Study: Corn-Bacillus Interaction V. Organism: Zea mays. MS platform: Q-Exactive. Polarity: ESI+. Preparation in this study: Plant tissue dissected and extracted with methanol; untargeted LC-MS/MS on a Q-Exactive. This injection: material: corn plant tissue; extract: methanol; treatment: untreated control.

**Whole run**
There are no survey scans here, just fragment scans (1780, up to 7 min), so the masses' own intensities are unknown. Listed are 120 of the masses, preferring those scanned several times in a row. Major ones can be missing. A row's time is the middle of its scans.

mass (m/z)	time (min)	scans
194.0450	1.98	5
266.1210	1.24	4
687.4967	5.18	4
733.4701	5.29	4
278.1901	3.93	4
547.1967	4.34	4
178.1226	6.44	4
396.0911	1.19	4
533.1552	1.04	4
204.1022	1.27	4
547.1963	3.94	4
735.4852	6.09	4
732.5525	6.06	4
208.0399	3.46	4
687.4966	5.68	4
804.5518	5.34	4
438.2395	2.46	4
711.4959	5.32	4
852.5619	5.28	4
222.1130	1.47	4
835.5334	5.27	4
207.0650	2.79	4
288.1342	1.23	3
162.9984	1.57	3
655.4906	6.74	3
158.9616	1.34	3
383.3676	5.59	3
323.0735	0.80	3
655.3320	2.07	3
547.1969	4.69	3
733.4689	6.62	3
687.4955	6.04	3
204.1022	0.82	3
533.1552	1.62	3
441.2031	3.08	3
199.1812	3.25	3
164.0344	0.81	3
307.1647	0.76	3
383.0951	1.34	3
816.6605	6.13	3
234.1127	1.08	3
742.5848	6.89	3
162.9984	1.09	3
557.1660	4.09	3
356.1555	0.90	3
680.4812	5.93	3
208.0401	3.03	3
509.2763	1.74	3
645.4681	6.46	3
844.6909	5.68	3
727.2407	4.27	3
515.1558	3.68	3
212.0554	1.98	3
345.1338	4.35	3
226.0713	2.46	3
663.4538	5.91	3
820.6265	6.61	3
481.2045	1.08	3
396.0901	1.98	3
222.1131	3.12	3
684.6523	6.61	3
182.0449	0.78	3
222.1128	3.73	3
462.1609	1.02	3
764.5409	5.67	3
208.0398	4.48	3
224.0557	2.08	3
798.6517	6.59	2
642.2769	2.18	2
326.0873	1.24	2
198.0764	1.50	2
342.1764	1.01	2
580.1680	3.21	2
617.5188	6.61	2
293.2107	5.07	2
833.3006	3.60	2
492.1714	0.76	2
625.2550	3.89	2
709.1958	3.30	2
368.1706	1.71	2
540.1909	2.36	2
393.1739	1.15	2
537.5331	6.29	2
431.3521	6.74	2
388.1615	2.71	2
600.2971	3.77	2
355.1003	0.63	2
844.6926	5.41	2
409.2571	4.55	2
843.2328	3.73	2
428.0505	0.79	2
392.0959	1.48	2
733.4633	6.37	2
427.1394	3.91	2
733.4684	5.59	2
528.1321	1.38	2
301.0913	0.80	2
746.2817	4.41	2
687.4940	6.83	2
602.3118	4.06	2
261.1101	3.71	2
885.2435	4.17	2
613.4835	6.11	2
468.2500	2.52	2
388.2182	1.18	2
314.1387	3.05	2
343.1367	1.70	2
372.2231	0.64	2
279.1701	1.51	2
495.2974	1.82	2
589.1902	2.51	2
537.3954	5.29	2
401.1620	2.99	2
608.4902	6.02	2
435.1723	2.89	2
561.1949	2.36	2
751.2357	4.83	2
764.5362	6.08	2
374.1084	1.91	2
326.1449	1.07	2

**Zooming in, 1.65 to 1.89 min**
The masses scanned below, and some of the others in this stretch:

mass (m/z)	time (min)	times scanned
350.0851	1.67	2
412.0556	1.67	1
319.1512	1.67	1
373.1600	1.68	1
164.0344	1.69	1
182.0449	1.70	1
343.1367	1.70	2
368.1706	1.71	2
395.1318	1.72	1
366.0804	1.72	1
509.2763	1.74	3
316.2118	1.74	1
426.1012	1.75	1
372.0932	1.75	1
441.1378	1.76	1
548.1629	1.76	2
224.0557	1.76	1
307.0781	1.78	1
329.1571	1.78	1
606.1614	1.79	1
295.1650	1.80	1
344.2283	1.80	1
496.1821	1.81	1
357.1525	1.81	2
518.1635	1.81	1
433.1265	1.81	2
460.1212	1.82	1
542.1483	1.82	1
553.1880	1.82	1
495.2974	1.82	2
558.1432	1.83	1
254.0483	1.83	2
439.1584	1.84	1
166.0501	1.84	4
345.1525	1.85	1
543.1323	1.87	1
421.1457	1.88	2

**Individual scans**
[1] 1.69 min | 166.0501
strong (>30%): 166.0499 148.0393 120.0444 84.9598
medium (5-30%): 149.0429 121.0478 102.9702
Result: Ion formula probably C8H8NO3+.
Peaks:
  m/z 120.0444 C7H6NO+ (loss of CH2O2)
  m/z 148.0393 C8H6NO2+ (loss of H2O)
  m/z 166.0499 C8H8NO3+ precursor
Ranked candidates for C8H7NO3 [M+H]+:
  17% Coixol, COc1ccc2nc(O)oc2c1
  83% not listed

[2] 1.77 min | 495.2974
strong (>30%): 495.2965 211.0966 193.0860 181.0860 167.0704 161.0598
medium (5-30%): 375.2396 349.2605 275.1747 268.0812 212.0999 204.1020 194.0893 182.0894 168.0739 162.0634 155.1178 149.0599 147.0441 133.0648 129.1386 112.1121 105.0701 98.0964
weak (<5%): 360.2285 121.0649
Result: Tentatively O=C1CC(c2ccc(O)cc2)NCCCNCCCCN(C(=O)C=Cc2ccc(O)cc2)CCCN1 or a related isomer (C28H38N4O4, [M+H]+).
Peaks:
  m/z 98.0964 C6H12N+
  m/z 105.0701 C8H9+
  m/z 112.1121 C7H14N+
  m/z 121.0649 C8H9O+
  m/z 129.1386 C7H17N2+
  m/z 133.0648 C9H9O+
  m/z 147.0441 C9H7O2+
  m/z 149.0599 C9H9O2+
  m/z 155.1178 C8H15N2O+
  m/z 161.0598 C10H9O2+
  m/z 167.0704 C9H11O3+
  m/z 181.0860 C10H13O3+
  m/z 193.0860 C11H13O3+
  m/z 204.1020 C12H14NO2+
  m/z 211.0966 C11H15O4+
  m/z 275.1747 C16H23N2O2+
  m/z 349.2605 C19H33N4O2+
  m/z 360.2285 C20H30N3O3+
  m/z 375.2396 C20H31N4O3+
  m/z 495.2965 C28H39N4O4+ precursor
Ranked candidates for C28H38N4O4 [M+H]+:
  29% O=C1CC(c2ccc(O)cc2)NCCCNCCCCN(C(=O)C=Cc2ccc(O)cc2)CCCN1
  71% not listed

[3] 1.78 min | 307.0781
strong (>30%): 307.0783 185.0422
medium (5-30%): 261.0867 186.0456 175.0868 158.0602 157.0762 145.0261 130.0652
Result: Tentatively Benzoyl-beta-D-glucoside, O=C(OC1OC(CO)C(O)C(O)C1O)c1ccccc1 or a related isomer (C13H16O7, [M+Na]+). Another ion of the same compound would help confirm this.
Peaks:
  m/z 145.0261 C7H6NaO2+
  m/z 185.0422 C6H10NaO5+
  m/z 307.0783 C13H16NaO7+ precursor

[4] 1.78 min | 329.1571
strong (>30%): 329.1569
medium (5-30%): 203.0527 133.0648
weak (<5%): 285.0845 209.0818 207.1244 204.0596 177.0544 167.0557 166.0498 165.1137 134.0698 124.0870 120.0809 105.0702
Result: Small ions: 165.1137 C8H13N4+, 124.0870 C6H10N3+, 120.0809 C8H10N+, 105.0702 C8H9+. Formula candidates: C14H26NaO7+, score 0.16.

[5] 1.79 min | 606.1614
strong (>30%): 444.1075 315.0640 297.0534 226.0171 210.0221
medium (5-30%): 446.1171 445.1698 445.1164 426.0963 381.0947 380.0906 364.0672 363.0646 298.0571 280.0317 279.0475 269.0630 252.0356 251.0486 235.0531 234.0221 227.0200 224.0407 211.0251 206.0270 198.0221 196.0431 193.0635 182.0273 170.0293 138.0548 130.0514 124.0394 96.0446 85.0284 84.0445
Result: Ion formula probably C23H32N3O14S+. This scan alone may not settle the call.
Peaks:
  m/z 84.0445 C4H6NO+
  m/z 85.0284 C4H5O2+
  m/z 96.0446 C5H6NO+
  m/z 124.0394 C6H6NO2+
  m/z 138.0548 C7H8NO2+
  m/z 170.0293 C3H8NO7+
  m/z 182.0273 C8H8NO2S+
  m/z 196.0431 C9H10NO2S+
  m/z 198.0221 C8H8NO3S+
  m/z 206.0270 C10H8NO2S+
  m/z 210.0221 C9H8NO3S+
  m/z 224.0407 C6H10NO8+
  m/z 226.0171 C9H8NO4S+
  m/z 234.0221 C11H8NO3S+
  m/z 235.0531 C11H11N2O2S+
  m/z 252.0356 C7H10NO9+
  m/z 269.0630 C16H13O2S+
  m/z 279.0475 C17H11O2S+
  m/z 363.0646 C16H15N2O6S+
  m/z 380.0906 C16H18N3O6S+
  m/z 426.0963 C17H20N3O8S+
  m/z 444.1075 C17H22N3O9S+
  m/z 445.1164 C19H25O10S+
  m/z 445.1698 C20H29O11+

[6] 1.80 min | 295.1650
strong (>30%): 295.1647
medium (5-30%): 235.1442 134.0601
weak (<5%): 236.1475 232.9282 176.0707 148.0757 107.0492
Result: Tentatively H-Tyr-Leu-OH, CC(C)CC(NC(=O)C(N)Cc1ccc(O)cc1)C(=O)O or a related isomer (C15H22N2O4, [M+H]+). This scan alone may not settle the call.
Peaks:
  m/z 107.0492 C7H7O+
  m/z 134.0601 C8H8NO+
  m/z 148.0757 C9H10NO+
  m/z 176.0707 C10H10NO2+
  m/z 235.1442 C13H19N2O2+ (loss of C2H4O2)
  m/z 295.1647 C15H23N2O4+ precursor
Ranked candidates for C15H22N2O4 [M+H]+:
  5% H-Tyr-Leu-OH, CC(C)CC(NC(=O)C(N)Cc1ccc(O)cc1)C(=O)O
  5% H-Tyr-Ile-OH, CCC(C)C(NC(=O)C(N)Cc1ccc(O)cc1)C(=O)O
  3% CCCCC(NC(=O)C(N)Cc1ccc(O)cc1)C(=O)O
  87% not listed

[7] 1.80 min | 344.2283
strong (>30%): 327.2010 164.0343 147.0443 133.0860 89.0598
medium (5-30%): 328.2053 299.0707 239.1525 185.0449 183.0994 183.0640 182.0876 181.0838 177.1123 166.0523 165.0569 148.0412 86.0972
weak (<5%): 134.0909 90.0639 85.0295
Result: Likely heptaethylene glycol, OCCOCCOCCOCCOCCOCCOCCO (C14H30O8, [M+NH4]+). Likely class: Organooxygen compounds.
Peaks:
  m/z 89.0598 C4H9O2+ (*CCOCCO)
  m/z 133.0860 C6H13O3+ (*CCOCCOCCO)
  m/z 147.0443 C9H7O2+
  m/z 177.1123 C8H17O4+ (*CCOCCOCCOCCO)
  m/z 327.2010 C14H31O8+ (loss of NH3)
Ranked candidates for C14H30O8 [M+NH4]+:
  88% heptaethylene glycol, OCCOCCOCCOCCOCCOCCOCCO
  12% not listed

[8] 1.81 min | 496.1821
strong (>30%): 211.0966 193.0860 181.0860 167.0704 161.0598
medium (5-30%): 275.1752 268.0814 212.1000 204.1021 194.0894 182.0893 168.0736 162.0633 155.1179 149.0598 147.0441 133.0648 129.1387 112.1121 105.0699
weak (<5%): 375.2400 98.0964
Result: Ion formula probably C23H30NO11+.
Peaks:
  m/z 98.0964 C6H12N+
  m/z 105.0699 C8H9+
  m/z 112.1121 C7H14N+
  m/z 133.0648 C9H9O+
  m/z 147.0441 C9H7O2+
  m/z 149.0598 C9H9O2+
  m/z 161.0598 C10H9O2+
  m/z 167.0704 C9H11O3+
  m/z 181.0860 C10H13O3+
  m/z 193.0860 C11H13O3+
  m/z 204.1021 C12H14NO2+
  m/z 211.0966 C11H15O4+
  m/z 268.0814 C12H14NO6+

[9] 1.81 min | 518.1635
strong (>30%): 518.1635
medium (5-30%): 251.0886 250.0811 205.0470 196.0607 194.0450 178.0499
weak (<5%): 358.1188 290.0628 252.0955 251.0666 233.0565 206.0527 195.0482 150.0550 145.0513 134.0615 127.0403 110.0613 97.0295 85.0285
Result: Ion formula probably C23H29NNaO11+. Another ion of the same compound would help confirm this.
Peaks:
  m/z 85.0285 C4H5O2+
  m/z 97.0295 C5H5O2+
  m/z 150.0550 C8H8NO2+
  m/z 178.0499 C9H8NO3+
  m/z 194.0450 C9H8NO4+
  m/z 196.0607 C9H10NO4+
  m/z 205.0470 C9H10NaO4+
  m/z 233.0565 C14H10NaO2+
  m/z 250.0811 C11H15NaO5+•
  m/z 251.0886 C11H16NaO5+
  m/z 290.0628 C12H13NNaO6+
  m/z 518.1635 C23H29NNaO11+ precursor

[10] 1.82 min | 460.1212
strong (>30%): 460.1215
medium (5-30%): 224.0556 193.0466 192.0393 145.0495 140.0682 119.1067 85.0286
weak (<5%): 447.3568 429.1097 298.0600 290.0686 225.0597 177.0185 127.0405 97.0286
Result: C20H23NNaO10+; most likely C20H23NO10 as [M+Na]+. No structure assigned. Another ion of the same compound would help confirm this.
Peaks:
  m/z 85.0286 C4H5O2+
  m/z 97.0286 C5H5O2+
  m/z 119.1067 C6H15O2+
  m/z 140.0682 C5H11NNaO2+
  m/z 145.0495 C6H9O4+
  m/z 177.0185 C9H5O4+
  m/z 192.0393 C8H9NaO4+•
  m/z 193.0466 C8H10NaO4+
  m/z 224.0556 C10H10NO5+
  m/z 460.1215 C20H23NNaO10+ precursor

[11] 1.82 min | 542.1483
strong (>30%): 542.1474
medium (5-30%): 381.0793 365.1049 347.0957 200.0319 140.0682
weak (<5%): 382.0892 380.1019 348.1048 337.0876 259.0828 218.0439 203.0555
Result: C21H29NNaO14+; most likely C21H29NO14 as [M+Na]+. No structure assigned.
Peaks:
  m/z 140.0682 C5H11NNaO2+
  m/z 200.0319 C9H7NNaO3+
  m/z 203.0555 C8H11O6+
  m/z 347.0957 C12H20NaO10+
  m/z 348.1048 C15H19NNaO7+
  m/z 365.1049 C12H22NaO11+
  m/z 381.0793 C15H18NaO10+
  m/z 542.1474 C21H29NNaO14+ precursor

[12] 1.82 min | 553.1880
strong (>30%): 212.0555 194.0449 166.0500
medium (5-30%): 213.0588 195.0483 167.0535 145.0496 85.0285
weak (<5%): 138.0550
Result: Tentatively DIBOA dihexose, COc1ccc2c(c1)OC(OC1OC(CO)C(O)C(OC3OC(CO)C(O)C(O)C3O)C1O)C(=O)N2O or a related isomer (C21H29NO15, [M+NH4]+). Likely class: Benzoxazines.
Peaks:
  m/z 85.0285 C4H5O2+
  m/z 138.0550 C7H8NO2+
  m/z 145.0496 C6H9O4+
  m/z 166.0500 C8H8NO3+
  m/z 194.0449 C9H8NO4+
  m/z 212.0555 C9H10NO5+
Ranked candidates for C21H29NO15 [M+NH4]+:
  26% DIBOA dihexose, COc1ccc2c(c1)OC(OC1OC(CO)C(O)C(OC3OC(CO)C(O)C(O)C3O)C1O)C(=O)N2O
  13% COc1ccc2c(c1)OC(OC1OC(CO)C(O)C(O)C1O)C(=O)N2OC1OC(CO)C(O)C(O)C1O
  5% COc1ccc2c(c1)OC(OC1OC(COC3OC(CO)C(O)C(O)C3O)C(O)C(O)C1O)C(=O)N2O (in silico)
  3% COc1ccc2c(c1)OC(OC1OC(CO)C(OC3OC(CO)C(O)C(O)C3O)C(O)C1O)C(=O)N2O (in silico)
  3% DIMBOA + O-Hex-Hex, COc1ccc2c(c1)OC(OC1OC(CO)C(O)C(O)C1OC1OC(CO)C(O)C(O)C1O)C(=O)N2O (in silico)
  50% not listed

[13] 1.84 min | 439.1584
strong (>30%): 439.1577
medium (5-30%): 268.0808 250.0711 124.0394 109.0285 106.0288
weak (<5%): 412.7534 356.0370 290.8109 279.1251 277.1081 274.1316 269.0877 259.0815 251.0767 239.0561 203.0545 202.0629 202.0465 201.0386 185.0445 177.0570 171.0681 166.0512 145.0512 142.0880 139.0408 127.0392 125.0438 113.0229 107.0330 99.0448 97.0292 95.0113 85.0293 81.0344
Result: Small ions: 127.0392 C6H7O3+, 124.0394 C6H6NO2+, 113.0229 C5H5O3+, 109.0285 C6H5O2+, 99.0448 C5H7O2+.

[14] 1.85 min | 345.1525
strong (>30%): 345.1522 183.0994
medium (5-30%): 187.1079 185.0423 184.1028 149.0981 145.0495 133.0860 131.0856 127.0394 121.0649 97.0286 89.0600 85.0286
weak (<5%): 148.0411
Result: Ion formula probably C14H26NaO8+.
Peaks:
  m/z 85.0286 C4H5O2+
  m/z 89.0600 C4H9O2+
  m/z 97.0286 C5H5O2+
  m/z 121.0649 C8H9O+
  m/z 127.0394 C6H7O3+
  m/z 131.0856 C10H11+
  m/z 133.0860 C6H13O3+
  m/z 145.0495 C6H9O4+
  m/z 183.0994 C8H16NaO3+
  m/z 185.0423 C6H10NaO5+
  m/z 345.1522 C14H26NaO8+ precursor

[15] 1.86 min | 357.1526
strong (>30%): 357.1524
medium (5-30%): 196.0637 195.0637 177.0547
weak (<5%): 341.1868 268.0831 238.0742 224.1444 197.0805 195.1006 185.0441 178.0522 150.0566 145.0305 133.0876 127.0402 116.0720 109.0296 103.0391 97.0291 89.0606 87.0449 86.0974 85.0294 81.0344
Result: Small ions: 103.0391 C4H7O3+, 97.0291 C5H5O2+.

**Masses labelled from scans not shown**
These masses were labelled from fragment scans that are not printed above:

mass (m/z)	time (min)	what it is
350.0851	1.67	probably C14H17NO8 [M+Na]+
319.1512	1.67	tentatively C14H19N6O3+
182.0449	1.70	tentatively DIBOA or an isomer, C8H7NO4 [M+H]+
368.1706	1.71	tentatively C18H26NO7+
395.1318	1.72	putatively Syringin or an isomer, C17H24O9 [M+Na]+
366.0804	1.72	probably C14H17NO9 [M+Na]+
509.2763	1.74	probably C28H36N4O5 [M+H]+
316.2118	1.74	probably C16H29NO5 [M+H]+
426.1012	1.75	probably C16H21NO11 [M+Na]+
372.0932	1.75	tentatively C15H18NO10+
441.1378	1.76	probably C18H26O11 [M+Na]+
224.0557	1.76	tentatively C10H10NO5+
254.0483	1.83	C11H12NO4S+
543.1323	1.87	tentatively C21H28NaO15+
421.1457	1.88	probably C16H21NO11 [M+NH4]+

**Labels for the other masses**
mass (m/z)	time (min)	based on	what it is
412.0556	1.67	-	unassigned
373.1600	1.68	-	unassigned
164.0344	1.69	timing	probably [M+H-H2O]+ of the molecule that gives 182.0449 (tentatively DIBOA or an isomer)
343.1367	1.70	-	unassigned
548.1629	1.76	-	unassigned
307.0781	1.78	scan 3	tentatively Benzoyl-beta-D-glucoside or an isomer, C13H16O7 [M+Na]+
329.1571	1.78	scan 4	unassigned
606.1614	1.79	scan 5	tentatively C23H32N3O14S+
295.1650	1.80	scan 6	tentatively H-Tyr-Leu-OH or an isomer, C15H22N2O4 [M+H]+
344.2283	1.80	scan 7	likely heptaethylene glycol, C14H30O8 [M+NH4]+, usually a lab contaminant
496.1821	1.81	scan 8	tentatively C23H30NO11+
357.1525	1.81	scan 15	unassigned
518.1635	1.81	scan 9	tentatively C23H29NNaO11+
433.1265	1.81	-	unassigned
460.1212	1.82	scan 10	probably C20H23NO10 [M+Na]+
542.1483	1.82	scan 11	probably C21H29NO14 [M+Na]+
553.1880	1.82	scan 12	tentatively DIBOA dihexose or an isomer, C21H29NO15 [M+NH4]+
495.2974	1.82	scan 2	tentatively O=C1CC(c2ccc(O)cc2)NCCCNCCCCN(C(=O)C=Cc2ccc(O)cc2)CCCN1 or an isomer, C28H38N4O4 [M+H]+
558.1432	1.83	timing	probably [M+Na]+ of the molecule that gives 553.1880 (tentatively DIBOA dihexose or an isomer)
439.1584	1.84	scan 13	unassigned
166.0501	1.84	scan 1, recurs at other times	tentatively C8H8NO3+ (perhaps background, or a peak's tail)
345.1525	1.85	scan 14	tentatively C14H26NaO8+

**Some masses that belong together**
- At 1.70 min, 2 masses probably come from one molecule, tentatively DIBOA or an isomer (C8H7NO4): 182.0449 [M+H]+ and 164.0344 [M+H-H2O]+.
- At 1.82 min, 2 masses probably come from one molecule, tentatively DIBOA dihexose or an isomer (C21H29NO15): 553.1880 [M+NH4]+ and 558.1432 [M+Na]+.